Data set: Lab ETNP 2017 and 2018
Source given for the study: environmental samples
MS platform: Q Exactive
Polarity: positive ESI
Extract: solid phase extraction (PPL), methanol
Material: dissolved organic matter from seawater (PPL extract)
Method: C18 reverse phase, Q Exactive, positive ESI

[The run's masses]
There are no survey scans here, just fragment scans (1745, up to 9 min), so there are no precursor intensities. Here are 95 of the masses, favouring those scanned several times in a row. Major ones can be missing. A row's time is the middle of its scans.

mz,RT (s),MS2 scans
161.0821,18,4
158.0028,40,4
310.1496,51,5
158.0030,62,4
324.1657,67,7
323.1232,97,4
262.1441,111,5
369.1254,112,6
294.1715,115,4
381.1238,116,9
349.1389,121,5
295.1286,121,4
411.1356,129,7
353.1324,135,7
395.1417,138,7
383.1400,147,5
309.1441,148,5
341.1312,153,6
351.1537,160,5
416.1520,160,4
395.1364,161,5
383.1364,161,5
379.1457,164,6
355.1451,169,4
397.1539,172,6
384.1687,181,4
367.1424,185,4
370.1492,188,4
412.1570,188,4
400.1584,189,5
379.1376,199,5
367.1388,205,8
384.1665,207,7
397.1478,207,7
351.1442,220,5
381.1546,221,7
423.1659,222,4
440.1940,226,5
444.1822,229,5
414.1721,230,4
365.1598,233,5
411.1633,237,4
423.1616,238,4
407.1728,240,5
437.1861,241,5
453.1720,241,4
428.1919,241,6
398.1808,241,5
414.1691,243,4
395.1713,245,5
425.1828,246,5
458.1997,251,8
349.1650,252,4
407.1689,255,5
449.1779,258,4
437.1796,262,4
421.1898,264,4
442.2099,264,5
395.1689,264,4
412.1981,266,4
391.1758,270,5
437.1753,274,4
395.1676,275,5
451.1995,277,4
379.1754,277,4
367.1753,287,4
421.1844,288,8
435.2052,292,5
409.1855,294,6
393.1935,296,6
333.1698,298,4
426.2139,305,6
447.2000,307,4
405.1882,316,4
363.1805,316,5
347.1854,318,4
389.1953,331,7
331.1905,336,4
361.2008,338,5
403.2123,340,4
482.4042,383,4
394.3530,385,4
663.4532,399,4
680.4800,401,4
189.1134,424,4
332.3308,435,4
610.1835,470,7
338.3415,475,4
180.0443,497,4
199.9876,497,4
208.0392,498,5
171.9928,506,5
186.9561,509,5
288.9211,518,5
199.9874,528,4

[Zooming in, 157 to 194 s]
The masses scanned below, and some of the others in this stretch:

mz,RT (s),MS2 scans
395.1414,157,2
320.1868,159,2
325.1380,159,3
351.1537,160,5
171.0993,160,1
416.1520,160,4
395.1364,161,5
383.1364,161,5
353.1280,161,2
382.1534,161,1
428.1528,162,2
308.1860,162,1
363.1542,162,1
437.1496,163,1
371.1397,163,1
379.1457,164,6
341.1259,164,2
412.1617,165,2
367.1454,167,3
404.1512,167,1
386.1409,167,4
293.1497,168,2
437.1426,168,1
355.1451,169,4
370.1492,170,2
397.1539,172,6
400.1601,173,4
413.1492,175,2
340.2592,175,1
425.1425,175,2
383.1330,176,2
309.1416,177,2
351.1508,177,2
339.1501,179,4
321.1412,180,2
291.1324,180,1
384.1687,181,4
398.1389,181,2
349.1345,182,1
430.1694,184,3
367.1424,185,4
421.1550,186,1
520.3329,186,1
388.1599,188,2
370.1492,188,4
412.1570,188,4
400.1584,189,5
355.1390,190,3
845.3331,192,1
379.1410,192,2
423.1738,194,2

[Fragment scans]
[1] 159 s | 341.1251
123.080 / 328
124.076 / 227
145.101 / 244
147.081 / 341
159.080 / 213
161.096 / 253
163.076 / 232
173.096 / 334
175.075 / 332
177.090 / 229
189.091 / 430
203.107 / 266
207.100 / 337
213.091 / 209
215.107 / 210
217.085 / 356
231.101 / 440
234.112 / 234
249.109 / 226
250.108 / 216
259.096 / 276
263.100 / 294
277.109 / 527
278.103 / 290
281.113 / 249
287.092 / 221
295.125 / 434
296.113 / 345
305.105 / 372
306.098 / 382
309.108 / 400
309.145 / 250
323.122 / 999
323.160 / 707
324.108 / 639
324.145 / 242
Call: Mass differences fit 2 H2O to 305.105, CH2O2 + H2O to 277.109. Fragments with one fitting formula: 145.101 C11H13+, 124.076 C7H10NO+. No formula scored well. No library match.

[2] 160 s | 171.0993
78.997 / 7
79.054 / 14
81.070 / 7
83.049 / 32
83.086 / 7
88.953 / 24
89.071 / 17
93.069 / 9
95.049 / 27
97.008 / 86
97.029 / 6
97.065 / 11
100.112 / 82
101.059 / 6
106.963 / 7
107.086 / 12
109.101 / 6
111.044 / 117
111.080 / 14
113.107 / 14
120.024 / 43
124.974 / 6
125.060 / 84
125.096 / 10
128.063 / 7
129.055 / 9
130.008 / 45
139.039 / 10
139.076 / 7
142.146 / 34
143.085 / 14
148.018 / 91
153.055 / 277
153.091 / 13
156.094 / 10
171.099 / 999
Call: Fragments with one fitting formula: 125.060 C7H9O2+, 113.107 C6H13N2+, 111.044 C6H7O2+, 95.049 C6H7O+. No formula scored well. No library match.

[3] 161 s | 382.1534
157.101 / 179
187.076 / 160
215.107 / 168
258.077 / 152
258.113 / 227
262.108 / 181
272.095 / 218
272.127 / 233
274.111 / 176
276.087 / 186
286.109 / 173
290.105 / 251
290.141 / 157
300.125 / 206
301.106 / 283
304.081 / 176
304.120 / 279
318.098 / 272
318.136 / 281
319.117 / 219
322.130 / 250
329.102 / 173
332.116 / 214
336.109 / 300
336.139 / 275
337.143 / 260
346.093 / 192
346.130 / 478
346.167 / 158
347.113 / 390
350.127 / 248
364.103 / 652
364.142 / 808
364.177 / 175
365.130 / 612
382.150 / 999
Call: Mass differences fit H2O to 364.142, CH4O to 350.127. Fragments with one fitting formula: 157.101 C12H13+. No formula scored well. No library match.

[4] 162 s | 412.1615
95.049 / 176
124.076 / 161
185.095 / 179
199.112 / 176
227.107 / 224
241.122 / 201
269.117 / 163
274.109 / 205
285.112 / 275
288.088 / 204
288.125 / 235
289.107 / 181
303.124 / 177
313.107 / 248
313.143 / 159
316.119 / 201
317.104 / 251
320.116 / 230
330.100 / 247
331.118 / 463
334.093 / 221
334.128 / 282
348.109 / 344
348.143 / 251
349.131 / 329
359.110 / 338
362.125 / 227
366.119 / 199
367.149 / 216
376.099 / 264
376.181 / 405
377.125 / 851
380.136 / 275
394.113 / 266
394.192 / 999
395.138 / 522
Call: Tentative composition C19H26NO9+. A better scan would help confirm this.

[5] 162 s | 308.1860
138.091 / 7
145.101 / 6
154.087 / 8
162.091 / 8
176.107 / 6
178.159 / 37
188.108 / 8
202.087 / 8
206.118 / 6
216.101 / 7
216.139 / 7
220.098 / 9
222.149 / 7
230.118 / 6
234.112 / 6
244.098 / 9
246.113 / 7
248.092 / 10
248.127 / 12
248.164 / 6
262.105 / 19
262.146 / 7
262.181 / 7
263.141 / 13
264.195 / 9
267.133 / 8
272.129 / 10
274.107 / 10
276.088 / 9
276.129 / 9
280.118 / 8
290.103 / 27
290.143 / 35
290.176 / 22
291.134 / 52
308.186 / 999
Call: Tentative composition C17H26NO4+. A better scan would help confirm this.

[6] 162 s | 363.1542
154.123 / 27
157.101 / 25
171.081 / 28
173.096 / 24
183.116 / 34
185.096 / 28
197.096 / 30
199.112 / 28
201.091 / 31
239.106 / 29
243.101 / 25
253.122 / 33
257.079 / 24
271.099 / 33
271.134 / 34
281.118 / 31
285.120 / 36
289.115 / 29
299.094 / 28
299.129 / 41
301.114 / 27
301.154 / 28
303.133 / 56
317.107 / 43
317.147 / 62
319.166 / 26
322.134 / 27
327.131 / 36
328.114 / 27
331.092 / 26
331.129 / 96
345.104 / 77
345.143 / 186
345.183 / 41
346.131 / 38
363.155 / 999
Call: Tentative composition C18H23N2O6+. (p = 0.67).
Assigned peaks: m/z 154.123 C9H16NO+; m/z 157.101 C12H13+; m/z 171.081 C12H11O+; m/z 173.096 C12H13O+; m/z 183.116 C14H15+; m/z 185.096 C13H13O+; m/z 197.096 C14H13O+; m/z 199.112 C14H15O+; m/z 201.091 C13H13O2+; m/z 239.106 C16H15O2+; m/z 243.101 C15H15O3+; m/z 253.122 C17H17O2+; m/z 285.120 C13H19NO6+•; m/z 301.154 C17H21N2O3+ (CH2O3 lost); m/z 303.133 C16H19N2O4+ (C2H4O2 lost); m/z 319.166 C17H23N2O4+ (CO2 lost); m/z 331.129 C17H19N2O5+ (CH4O lost); m/z 345.143 C18H21N2O5+ (H2O lost); m/z 363.155 precursor

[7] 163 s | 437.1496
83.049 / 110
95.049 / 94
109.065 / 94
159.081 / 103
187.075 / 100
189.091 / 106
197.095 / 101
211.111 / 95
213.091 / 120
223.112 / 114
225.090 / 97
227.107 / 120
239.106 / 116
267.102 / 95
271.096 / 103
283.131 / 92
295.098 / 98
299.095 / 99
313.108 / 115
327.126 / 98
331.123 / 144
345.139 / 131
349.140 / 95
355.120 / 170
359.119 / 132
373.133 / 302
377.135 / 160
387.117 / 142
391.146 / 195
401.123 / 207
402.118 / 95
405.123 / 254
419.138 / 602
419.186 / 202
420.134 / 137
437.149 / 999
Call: Tentative composition C27H21N2O4+. (p = 0.81).
Assigned peaks: m/z 83.049 C5H7O+; m/z 95.049 C6H7O+; m/z 109.065 C7H9O+; m/z 159.081 C11H11O+; m/z 187.075 C12H11O2+; m/z 189.091 C12H13O2+; m/z 213.091 C14H13O2+; m/z 223.112 C16H15O+; m/z 225.090 C15H13O2+; m/z 227.107 C15H15O2+; m/z 239.106 C16H15O2+; m/z 267.102 C17H15O3+; m/z 271.096 C16H15O4+; m/z 295.098 C18H15O4+; m/z 299.095 C20H13NO2+•; m/z 327.126 C22H17NO2+•; m/z 331.123 C24H15N2+; m/z 345.139 C25H17N2+ (C2H4O4 lost); m/z 355.120 C23H17NO3+•; m/z 359.119 C25H15N2O+ (C2H6O3 lost); m/z 373.133 C26H17N2O+ (CH2O2 + H2O lost); m/z 405.123 C26H17N2O3+ (CH4O lost); m/z 419.138 C27H19N2O3+ (H2O lost); m/z 437.149 precursor

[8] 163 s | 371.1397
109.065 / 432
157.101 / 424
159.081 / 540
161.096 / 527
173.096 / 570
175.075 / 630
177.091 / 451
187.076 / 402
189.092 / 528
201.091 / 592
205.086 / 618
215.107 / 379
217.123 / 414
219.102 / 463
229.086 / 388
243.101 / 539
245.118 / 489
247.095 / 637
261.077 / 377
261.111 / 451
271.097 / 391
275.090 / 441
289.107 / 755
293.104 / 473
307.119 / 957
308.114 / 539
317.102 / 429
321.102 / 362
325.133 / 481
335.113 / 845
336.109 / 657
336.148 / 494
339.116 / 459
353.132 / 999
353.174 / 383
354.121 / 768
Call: Reads as calcium adduct ion (CaC16H28N2O3Cl+). (p = 0.54)

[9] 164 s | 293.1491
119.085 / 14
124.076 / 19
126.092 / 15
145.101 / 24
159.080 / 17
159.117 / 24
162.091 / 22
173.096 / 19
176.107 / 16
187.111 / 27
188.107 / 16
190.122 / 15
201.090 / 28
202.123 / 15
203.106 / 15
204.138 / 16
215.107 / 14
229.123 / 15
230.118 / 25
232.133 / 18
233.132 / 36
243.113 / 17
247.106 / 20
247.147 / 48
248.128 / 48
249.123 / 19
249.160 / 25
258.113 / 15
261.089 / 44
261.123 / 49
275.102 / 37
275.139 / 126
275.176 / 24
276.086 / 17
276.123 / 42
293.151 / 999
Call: Likely formula C15H20N2O4 ([M+H]+, ion C15H21N2O4+). (p = 0.74).
Candidates for C15H20N2O4 [M+H]+, with the chance of each: Bripiodionen, CC(C)C1OC(=C2C(=O)C(CC(N)=O)N=C2O)C=CC1C, p=6%; Epiderstatin, CC1CC(C)C(O)=NC1=CC(=O)CC1CC(=O)N=C(O)C1, p=5%; something else, p=89%
Assigned peaks: m/z 119.085 C9H11+; m/z 124.076 C7H10NO+; m/z 126.092 C7H12NO+; m/z 145.101 C11H13+; m/z 159.080 C11H11O+; m/z 159.117 C12H15+; m/z 162.091 C10H12NO+; m/z 173.096 C12H13O+; m/z 176.107 C11H14NO+; m/z 187.111 C13H15O+; m/z 188.107 C12H14NO+; m/z 190.122 C12H16NO+; m/z 202.123 C13H16NO+ (C2H5NO3 lost); m/z 203.106 C13H15O2+ (C2H6N2O2 lost); m/z 204.138 C13H18NO+ (C2H3NO3 lost); m/z 215.107 C14H15O2+ (CH6N2O2 lost); m/z 230.118 C14H16NO2+ (CH5NO2 lost); m/z 232.133 C14H18NO2+ (CH3NO2 lost); m/z 243.113 C14H15N2O2+; m/z 248.128 C14H18NO3+ (CH3NO lost); m/z 249.123 C13H17N2O3+ (C2H4O lost); m/z 249.160 C14H21N2O2+ (CO2 lost); m/z 258.113 C15H16NO3+ (H2O + NH3 lost); m/z 261.123 C14H17N2O3+ (CH4O lost); m/z 275.139 C15H19N2O3+ (H2O lost); m/z 276.123 C15H18NO4+ (NH3 lost); m/z 293.151 precursor

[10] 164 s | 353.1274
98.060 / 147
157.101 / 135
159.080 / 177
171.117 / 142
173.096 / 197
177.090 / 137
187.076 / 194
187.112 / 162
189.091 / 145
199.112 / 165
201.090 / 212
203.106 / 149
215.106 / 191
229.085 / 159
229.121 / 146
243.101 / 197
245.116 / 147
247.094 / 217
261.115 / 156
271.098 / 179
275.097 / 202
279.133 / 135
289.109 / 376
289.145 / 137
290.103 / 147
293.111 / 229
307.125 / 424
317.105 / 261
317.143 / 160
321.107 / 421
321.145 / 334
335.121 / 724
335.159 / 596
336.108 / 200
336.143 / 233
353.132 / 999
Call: Reads as calcium adduct ion (CaC17H24NO3Na+). (p = 0.60)

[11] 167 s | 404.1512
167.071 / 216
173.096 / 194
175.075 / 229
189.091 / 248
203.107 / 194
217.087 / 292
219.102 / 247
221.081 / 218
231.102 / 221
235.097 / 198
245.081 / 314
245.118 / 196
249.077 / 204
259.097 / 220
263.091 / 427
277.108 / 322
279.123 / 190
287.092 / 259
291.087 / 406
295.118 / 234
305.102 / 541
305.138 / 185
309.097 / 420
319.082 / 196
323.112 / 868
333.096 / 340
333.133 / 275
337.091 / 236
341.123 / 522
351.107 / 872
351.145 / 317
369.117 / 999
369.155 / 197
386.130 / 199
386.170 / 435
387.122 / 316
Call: Reads as metal adduct ion. (p = 0.74)

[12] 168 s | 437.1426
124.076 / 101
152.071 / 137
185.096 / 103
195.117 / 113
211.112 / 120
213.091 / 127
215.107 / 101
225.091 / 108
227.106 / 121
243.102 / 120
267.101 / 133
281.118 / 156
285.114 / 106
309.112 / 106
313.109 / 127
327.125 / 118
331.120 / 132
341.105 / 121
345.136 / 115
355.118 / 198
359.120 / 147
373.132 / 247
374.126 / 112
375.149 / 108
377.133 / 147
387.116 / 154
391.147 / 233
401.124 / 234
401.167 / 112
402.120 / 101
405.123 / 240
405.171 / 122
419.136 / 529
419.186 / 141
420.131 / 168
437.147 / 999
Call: Reads as calcium adduct ion (CaC15H29N2O10+). (p = 0.67)

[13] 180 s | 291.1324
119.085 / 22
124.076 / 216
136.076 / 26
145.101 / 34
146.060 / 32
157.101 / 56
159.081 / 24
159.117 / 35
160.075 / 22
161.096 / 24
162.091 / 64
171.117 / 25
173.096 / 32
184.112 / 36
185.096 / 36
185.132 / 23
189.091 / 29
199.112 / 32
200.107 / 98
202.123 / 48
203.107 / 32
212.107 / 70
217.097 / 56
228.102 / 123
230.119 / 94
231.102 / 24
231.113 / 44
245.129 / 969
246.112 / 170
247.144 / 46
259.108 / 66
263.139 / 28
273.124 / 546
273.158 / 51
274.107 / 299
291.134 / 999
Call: Composition C15H19N2O4+; not identified further. (p = 1.00).
Assigned peaks: m/z 124.076 C7H10NO+; m/z 157.101 C12H13+; m/z 162.091 C10H12NO+; m/z 200.107 C13H14NO+ (C2H5NO3 lost); m/z 202.123 C13H16NO+ (C2H3NO3 lost); m/z 212.107 C14H14NO+ (CH5NO3 lost); m/z 217.097 C12H13N2O2+ (C3H6O2 lost); m/z 228.102 C14H14NO2+ (CH5NO2 lost); m/z 230.119 C14H16NO2+ (CH3NO2 lost); m/z 231.113 C13H15N2O2+ (C2H4O2 lost); m/z 245.129 C14H17N2O2+ (CH2O2 lost); m/z 246.112 C14H16NO3+ (CH3NO lost); m/z 247.144 C14H19N2O2+ (CO2 lost); m/z 259.108 C14H15N2O3+ (CH4O lost); m/z 273.124 C15H17N2O3+ (H2O lost); m/z 274.107 C15H16NO4+ (NH3 lost); m/z 291.134 precursor

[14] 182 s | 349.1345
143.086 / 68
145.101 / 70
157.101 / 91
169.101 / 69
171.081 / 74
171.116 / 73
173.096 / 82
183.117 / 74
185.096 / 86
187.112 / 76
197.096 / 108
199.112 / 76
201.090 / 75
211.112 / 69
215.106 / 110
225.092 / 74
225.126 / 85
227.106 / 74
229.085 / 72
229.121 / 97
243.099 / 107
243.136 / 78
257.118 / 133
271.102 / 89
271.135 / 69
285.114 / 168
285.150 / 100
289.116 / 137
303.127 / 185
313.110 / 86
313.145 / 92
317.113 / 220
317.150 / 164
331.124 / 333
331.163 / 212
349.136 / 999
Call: Reads as calcium adduct ion (CaC12H27N3O4S+). (p = 0.51)

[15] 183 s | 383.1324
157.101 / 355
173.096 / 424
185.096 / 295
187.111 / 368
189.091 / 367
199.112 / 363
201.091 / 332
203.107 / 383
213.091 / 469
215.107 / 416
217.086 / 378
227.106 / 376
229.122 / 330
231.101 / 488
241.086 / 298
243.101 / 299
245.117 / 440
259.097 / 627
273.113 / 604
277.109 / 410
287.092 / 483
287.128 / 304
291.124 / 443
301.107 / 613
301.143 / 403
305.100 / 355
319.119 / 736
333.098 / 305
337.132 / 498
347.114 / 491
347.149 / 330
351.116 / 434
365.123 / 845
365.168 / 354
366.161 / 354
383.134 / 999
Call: Likely formula C18H22O9 ([M+H]+, ion C18H23O9+). (p = 0.92).
Assigned peaks: m/z 157.101 C12H13+; m/z 173.096 C12H13O+; m/z 185.096 C13H13O+; m/z 187.111 C13H15O+; m/z 189.091 C12H13O2+; m/z 199.112 C14H15O+; m/z 201.091 C13H13O2+; m/z 203.107 C13H15O2+; m/z 213.091 C14H13O2+; m/z 215.107 C14H15O2+; m/z 217.086 C13H13O3+; m/z 227.106 C15H15O2+; m/z 229.122 C15H17O2+; m/z 231.101 C14H15O3+; m/z 241.086 C15H13O3+; m/z 243.101 C15H15O3+; m/z 245.117 C15H17O3+; m/z 259.097 C15H15O4+; m/z 273.113 C16H17O4+; m/z 287.092 C16H15O5+; m/z 287.128 C17H19O4+ (CH4O5 lost); m/z 291.124 C16H19O5+ (C2H4O4 lost); m/z 301.107 C17H17O5+; m/z 319.119 C17H19O6+ (CH2O2 + H2O lost); m/z 333.098 C17H17O7+; m/z 347.114 C18H19O7+ (2 H2O lost); m/z 365.123 C18H21O8+ (H2O lost); m/z 383.134 precursor

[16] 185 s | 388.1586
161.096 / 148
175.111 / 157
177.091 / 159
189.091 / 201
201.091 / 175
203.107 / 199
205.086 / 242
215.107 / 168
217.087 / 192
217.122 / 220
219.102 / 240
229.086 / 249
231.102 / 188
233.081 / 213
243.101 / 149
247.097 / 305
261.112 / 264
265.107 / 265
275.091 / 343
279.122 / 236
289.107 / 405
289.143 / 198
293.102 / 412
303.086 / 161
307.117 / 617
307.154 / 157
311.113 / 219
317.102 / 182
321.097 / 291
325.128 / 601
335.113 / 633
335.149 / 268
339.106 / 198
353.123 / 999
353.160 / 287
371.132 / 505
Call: Likely formula C17H22O9 ([M+NH4]+, ion C17H26NO9+). (p = 0.97). Likely class: Prenol lipids.
Assigned peaks: m/z 161.096 C11H13O+; m/z 175.111 C12H15O+; m/z 177.091 C11H13O2+; m/z 189.091 C12H13O2+; m/z 201.091 C13H13O2+; m/z 203.107 C13H15O2+; m/z 205.086 C12H13O3+; m/z 215.107 C14H15O2+; m/z 217.122 C14H17O2+; m/z 219.102 C13H15O3+; m/z 229.086 C14H13O3+; m/z 231.102 C14H15O3+; m/z 243.101 C15H15O3+; m/z 247.097 C14H15O4+; m/z 261.112 C15H17O4+; m/z 265.107 C14H17O5+; m/z 275.091 C15H15O5+; m/z 279.122 C15H19O5+; m/z 289.107 C16H17O5+; m/z 293.102 C15H17O6+; m/z 303.086 C16H15O6+; m/z 307.117 C16H19O6+; m/z 311.113 C15H19O7+ (C2H7NO2 lost); m/z 317.102 C17H17O6+; m/z 321.097 C16H17O7+; m/z 325.128 C16H21O7+ (CH5NO2 lost); m/z 335.113 C17H19O7+ (2 H2O + NH3 lost); m/z 339.106 C16H19O8+; m/z 353.123 C17H21O8+ (H2O + NH3 lost)

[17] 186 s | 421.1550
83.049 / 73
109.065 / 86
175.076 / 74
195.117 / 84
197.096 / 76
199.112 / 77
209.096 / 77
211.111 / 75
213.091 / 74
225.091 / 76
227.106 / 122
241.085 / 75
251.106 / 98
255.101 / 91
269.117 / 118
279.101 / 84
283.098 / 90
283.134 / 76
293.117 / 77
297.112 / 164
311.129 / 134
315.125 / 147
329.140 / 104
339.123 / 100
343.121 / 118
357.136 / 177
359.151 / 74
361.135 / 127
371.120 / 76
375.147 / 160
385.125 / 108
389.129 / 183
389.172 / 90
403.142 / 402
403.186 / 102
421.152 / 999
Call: Formula only (level 4): C17H18F2N8O3, [M+H]+.
Assigned peaks: m/z 83.049 C5H7O+; m/z 109.065 C7H9O+; m/z 293.117 C9H15F2N6O3+; m/z 297.112 C11H14FN6O3+; m/z 339.123 C16H14FN7O+•; m/z 375.147 C16H17F2N8O+ (CH2O2 lost); m/z 389.129 C16H15F2N8O2+ (CH4O lost); m/z 403.142 C17H17F2N8O2+ (H2O lost); m/z 421.152 precursor

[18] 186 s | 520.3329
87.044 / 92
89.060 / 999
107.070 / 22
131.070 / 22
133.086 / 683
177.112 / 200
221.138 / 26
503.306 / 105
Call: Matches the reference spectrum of undecaethylene glycol. Formula C22H46O12, ion [M+NH4]+, structure OCCOCCOCCOCCOCCOCCOCCOCCOCCOCCOCCO.
Assigned peaks: m/z 87.044 C4H7O2+; m/z 89.060 C4H9O2+ (piece *CCOCCO); m/z 131.070 C6H11O3+; m/z 133.086 C6H13O3+ (piece *CCOCCOCCO); m/z 177.112 C8H17O4+ (piece *CCOCCOCCOCCO); m/z 221.138 C10H21O5+ (piece *CCOCCOCCOCCOCCO); m/z 503.306 C22H47O12+ (NH3 lost)

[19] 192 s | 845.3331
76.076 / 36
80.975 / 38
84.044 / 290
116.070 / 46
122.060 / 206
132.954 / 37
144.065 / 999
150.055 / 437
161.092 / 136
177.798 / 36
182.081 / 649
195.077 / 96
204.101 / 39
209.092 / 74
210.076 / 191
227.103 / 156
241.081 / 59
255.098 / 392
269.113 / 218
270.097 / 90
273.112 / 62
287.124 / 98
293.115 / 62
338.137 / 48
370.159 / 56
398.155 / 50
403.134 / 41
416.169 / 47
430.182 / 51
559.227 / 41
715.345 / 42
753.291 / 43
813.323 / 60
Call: Fragments with one fitting formula: 161.092 C6H13N2O3+, 144.065 C6H10NO3+, 122.060 C7H8NO+, 84.044 C4H6NO+. No formula scored well. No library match.

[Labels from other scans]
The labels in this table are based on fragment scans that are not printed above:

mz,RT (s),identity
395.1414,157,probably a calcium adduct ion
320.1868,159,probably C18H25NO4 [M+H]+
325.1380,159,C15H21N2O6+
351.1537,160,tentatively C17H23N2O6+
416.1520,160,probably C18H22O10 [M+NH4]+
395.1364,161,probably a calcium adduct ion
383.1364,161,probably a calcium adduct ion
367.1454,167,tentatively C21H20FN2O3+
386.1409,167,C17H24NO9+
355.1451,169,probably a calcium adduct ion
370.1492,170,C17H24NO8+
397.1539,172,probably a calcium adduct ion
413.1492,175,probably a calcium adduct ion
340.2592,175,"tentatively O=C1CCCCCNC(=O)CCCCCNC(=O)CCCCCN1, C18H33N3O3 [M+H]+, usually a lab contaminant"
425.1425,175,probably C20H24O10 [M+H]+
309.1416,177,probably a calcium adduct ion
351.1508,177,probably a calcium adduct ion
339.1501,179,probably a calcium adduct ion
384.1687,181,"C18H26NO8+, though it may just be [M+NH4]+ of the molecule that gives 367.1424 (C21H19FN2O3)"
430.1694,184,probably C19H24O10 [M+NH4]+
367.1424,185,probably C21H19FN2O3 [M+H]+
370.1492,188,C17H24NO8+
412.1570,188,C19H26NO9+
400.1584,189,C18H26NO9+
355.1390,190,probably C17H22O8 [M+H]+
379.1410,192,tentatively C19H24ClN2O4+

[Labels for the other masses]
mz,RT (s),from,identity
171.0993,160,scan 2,no label
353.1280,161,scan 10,probably a calcium adduct ion
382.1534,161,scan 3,no label
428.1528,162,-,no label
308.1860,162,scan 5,tentatively C17H26NO4+
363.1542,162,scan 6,tentatively C18H23N2O6+
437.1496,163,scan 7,tentatively C27H21N2O4+
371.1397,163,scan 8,probably a calcium adduct ion
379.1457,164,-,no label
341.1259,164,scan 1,no label
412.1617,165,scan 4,tentatively C19H26NO9+
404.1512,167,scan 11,probably a metal adduct ion
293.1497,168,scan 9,probably C15H20N2O4 [M+H]+
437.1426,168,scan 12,probably a calcium adduct ion
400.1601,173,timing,probably [M+NH4]+ of the molecule that gives 383.1330 (C18H22O9)
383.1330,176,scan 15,probably C18H22O9 [M+H]+
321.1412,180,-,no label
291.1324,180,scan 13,C15H19N2O4+
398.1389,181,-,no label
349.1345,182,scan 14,probably a calcium adduct ion
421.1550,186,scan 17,probably C17H18F2N8O3 [M+H]+
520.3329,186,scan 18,"putatively undecaethylene glycol, C22H46O12 [M+NH4]+, usually a lab contaminant"
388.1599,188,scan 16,probably C17H22O9 [M+NH4]+
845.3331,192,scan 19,no label
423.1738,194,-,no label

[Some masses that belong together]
- At 176 s, 2 masses probably come from one molecule, C18H22O9: 383.1330 [M+H]+ and 400.1601 [M+NH4]+.